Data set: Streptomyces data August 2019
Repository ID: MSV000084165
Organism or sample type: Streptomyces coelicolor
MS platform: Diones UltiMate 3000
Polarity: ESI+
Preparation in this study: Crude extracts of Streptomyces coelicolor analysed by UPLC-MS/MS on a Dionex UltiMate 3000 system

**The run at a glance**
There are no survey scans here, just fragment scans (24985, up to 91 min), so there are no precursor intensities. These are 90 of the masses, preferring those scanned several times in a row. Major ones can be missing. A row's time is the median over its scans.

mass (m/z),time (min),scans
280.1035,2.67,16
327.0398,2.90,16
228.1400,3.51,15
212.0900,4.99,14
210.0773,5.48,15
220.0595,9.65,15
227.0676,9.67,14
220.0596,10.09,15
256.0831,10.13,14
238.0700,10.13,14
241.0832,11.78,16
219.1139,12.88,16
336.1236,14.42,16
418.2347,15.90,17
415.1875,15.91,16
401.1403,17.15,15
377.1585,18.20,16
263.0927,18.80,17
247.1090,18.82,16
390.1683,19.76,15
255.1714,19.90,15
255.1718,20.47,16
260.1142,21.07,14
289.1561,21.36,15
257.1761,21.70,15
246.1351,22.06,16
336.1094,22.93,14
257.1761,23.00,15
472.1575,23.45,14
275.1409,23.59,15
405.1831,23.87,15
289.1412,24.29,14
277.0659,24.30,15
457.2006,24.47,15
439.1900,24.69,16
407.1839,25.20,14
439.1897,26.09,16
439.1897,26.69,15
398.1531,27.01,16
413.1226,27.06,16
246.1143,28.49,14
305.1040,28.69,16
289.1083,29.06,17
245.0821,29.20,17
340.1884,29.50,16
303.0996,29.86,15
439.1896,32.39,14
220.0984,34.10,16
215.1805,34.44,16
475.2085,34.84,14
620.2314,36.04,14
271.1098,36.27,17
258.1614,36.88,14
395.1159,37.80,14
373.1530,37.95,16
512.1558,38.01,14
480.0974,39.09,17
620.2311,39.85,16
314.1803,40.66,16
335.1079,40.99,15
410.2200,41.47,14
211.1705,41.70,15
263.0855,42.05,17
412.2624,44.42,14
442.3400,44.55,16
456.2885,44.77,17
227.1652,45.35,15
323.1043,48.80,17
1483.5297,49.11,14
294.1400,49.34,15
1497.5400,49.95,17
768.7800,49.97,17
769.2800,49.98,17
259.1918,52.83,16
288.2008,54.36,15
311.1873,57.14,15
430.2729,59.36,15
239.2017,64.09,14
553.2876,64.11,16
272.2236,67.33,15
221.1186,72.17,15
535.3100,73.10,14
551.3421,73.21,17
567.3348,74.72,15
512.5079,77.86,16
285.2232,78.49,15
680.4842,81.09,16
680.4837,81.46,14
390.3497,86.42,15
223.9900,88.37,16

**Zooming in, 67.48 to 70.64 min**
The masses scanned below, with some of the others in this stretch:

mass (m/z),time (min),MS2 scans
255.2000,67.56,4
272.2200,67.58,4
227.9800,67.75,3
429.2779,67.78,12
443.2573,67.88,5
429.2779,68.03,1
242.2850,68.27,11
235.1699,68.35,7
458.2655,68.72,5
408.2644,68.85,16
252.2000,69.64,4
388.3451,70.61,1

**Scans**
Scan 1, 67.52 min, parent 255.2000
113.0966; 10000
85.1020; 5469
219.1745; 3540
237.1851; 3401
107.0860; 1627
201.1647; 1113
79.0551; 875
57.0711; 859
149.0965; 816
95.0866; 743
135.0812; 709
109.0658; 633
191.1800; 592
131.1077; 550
No confident match or formula.

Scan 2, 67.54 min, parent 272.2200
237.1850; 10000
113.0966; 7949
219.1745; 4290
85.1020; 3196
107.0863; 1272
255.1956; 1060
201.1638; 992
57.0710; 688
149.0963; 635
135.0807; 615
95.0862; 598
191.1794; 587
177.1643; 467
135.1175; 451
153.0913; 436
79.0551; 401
By mass alone: 57.0710 C4H9+.

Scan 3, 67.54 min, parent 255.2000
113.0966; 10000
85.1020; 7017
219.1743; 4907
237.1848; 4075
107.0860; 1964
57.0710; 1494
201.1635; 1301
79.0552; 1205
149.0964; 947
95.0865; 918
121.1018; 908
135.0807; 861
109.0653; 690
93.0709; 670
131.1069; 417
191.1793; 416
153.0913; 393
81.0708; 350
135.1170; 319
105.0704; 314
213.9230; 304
Unknown.

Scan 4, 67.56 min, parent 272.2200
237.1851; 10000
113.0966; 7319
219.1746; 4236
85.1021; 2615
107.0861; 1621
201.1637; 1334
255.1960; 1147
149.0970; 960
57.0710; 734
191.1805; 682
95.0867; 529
No confident match or formula.

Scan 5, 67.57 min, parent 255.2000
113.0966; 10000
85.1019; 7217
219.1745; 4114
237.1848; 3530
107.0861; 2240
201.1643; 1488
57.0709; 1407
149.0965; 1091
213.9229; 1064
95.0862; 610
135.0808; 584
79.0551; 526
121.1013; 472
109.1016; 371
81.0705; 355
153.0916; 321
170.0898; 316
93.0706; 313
No annotation.

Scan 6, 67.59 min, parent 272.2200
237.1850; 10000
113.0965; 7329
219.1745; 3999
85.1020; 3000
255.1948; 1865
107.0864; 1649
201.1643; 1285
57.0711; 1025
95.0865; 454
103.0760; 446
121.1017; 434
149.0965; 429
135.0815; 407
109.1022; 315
Unknown.

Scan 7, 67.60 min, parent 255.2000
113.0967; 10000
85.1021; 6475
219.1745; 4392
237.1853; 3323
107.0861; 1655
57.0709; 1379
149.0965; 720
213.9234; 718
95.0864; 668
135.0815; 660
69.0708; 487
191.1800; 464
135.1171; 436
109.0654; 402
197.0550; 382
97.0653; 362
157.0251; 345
Unassigned.

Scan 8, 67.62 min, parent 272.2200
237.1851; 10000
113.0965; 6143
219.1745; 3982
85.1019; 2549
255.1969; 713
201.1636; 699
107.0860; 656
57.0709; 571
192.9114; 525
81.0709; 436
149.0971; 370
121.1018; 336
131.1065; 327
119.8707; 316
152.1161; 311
By mass alone: 57.0709 C4H9+.

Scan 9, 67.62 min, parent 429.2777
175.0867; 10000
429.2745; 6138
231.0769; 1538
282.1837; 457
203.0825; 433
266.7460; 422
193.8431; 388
Tentative formulas, best first: C25H37N2O4+, score 0.35.

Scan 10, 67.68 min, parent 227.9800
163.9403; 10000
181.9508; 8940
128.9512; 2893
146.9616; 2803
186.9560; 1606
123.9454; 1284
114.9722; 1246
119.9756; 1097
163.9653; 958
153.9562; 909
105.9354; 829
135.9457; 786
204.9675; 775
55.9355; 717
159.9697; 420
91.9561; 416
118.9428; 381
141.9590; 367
Reads as inorganic or metal-containing ion. (p = 0.80)

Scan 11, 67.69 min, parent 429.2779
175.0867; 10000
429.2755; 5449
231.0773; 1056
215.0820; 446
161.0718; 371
Tentative formulas, best first: C25H37N2O4+, score 0.40.

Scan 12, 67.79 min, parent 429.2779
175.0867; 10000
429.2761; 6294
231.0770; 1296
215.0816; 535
Tentative formulas, best first: C25H37N2O4+, score 0.40.

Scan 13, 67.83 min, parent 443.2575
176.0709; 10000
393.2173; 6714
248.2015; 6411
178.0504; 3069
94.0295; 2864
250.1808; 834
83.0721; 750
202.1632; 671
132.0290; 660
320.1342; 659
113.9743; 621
Ion C25H35N2O5+, likely [M+H]+ of C25H34N2O5; structure open. (p = 0.73).
Peak formulas, by exact mass:
393.2173 = C24H29N2O3+
250.1808 = C15H24NO2+
248.2015 = C16H26NO+
178.0504 = C9H8NO3+
176.0709 = C10H10NO2+
132.0290 = C4H6NO4+
94.0295 = C5H4NO+

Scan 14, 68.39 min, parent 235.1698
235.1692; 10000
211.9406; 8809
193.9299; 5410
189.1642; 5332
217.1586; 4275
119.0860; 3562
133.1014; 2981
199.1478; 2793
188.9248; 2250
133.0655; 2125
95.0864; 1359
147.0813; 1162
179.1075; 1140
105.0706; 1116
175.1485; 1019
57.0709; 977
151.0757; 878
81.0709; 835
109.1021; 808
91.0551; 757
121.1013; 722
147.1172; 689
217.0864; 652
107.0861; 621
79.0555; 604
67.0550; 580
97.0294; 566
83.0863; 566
Ion formula C15H23O2+; adduct and structure open. (p = 1.00).
Peak formulas, by exact mass:
235.1692 = C15H23O2+ precursor
217.1586 = C15H21O+ (loss of H2O)
199.1478 = C15H19+ (loss of 2 H2O)
189.1642 = C14H21+ (loss of CH2O2)
179.1075 = C11H15O2+ (loss of C4H8)
175.1485 = C13H19+ (loss of C2H4O2)
151.0757 = C9H11O2+ (loss of C6H12)
147.1172 = C11H15+ (loss of C4H8O2)
147.0813 = C10H11O+ (loss of C5H12O)
133.1014 = C10H13+
133.0655 = C9H9O+
121.1013 = C9H13+
119.0860 = C9H11+
109.1021 = C8H13+
107.0861 = C8H11+
105.0706 = C8H9+
97.0294 = C5H5O2+
95.0864 = C7H11+
91.0551 = C7H7+
83.0863 = C6H11+
81.0709 = C6H9+
67.0550 = C5H7+
57.0709 = C4H9+

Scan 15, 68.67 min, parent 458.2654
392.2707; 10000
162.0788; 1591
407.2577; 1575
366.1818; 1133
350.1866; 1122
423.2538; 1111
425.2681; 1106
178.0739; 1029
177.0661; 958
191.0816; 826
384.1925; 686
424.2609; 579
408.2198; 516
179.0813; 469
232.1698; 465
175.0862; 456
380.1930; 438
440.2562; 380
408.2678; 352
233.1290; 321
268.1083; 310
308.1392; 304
Tentative formulas, best first: C25H36N3O5+, score 0.15.

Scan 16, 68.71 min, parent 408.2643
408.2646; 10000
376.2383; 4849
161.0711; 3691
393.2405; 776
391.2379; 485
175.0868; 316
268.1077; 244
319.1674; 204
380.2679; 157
Tentative formulas, best first: C23H35N3NaO2+, score 0.22. Precursor loses CH4O to 376.2383.

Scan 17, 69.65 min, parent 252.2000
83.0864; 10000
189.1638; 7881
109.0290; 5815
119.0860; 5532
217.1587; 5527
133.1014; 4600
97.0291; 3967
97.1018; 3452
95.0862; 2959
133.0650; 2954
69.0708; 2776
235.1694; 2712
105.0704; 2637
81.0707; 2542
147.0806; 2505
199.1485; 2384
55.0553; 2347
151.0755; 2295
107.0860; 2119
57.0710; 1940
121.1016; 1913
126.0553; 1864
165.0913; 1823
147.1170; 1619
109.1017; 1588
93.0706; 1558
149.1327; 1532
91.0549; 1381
Best ion formula, uncertain: C15H26NO2+. (p = 0.79).
Peak formulas, by exact mass:
235.1694 = C15H23O2+ (loss of NH3)
217.1587 = C15H21O+ (loss of H2O + NH3)
199.1485 = C15H19+ (loss of 2 H2O + NH3)
189.1638 = C14H21+ (loss of CH5NO2)
165.0913 = C10H13O2+ (loss of C5H13N)
151.0755 = C9H11O2+
149.1327 = C11H17+
147.1170 = C11H15+
133.1014 = C10H13+
133.0650 = C9H9O+
126.0553 = C6H8NO2+
121.1016 = C9H13+
119.0860 = C9H11+
109.1017 = C8H13+
109.0290 = C6H5O2+
107.0860 = C8H11+
105.0704 = C8H9+
97.1018 = C7H13+
97.0291 = C5H5O2+
95.0862 = C7H11+
93.0706 = C7H9+
91.0549 = C7H7+
83.0864 = C6H11+
81.0707 = C6H9+
69.0708 = C5H9+
57.0710 = C4H9+
55.0553 = C4H7+

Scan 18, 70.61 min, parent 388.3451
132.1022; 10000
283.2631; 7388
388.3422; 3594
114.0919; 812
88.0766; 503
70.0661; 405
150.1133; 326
Likely 2-[bis(2-hydroxyethyl)amino]ethyl hexadecanoate, CCCCCCCCCCCCCCCC(=O)OCCN(CCO)CCO or a close isomer (C22H45NO4, [M+H]+). (p = 0.71). Class: Fatty Acyls.
Peak formulas, by exact mass:
388.3422 = C22H46NO4+ precursor
283.2631 = C18H35O2+
132.1022 = C6H14NO2+
114.0919 = C6H12NO+
88.0766 = C4H10NO+
70.0661 = C4H8N+

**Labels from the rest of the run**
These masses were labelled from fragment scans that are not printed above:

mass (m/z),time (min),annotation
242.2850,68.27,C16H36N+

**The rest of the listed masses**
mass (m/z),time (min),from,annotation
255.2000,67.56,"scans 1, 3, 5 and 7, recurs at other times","no label (perhaps background, or a peak's tail)"
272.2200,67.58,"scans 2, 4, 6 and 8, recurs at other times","no label (perhaps background, or a peak's tail)"
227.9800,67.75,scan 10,probably an inorganic or metal-containing ion
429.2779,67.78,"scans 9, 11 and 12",no label
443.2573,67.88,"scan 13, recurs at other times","probably C25H34N2O5 [M+H]+ (perhaps background, or a peak's tail)"
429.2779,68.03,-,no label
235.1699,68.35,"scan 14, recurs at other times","C15H23O2+ (perhaps background, or a peak's tail)"
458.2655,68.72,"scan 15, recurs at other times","no label (perhaps background, or a peak's tail)"
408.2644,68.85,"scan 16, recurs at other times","no label (perhaps background, or a peak's tail)"
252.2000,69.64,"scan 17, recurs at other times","tentatively C15H26NO2+ (perhaps background, or a peak's tail)"
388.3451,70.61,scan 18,"likely 2-[bis(2-hydroxyethyl)amino]ethyl hexadecanoate or an isomer, C22H45NO4 [M+H]+, usually a lab contaminant"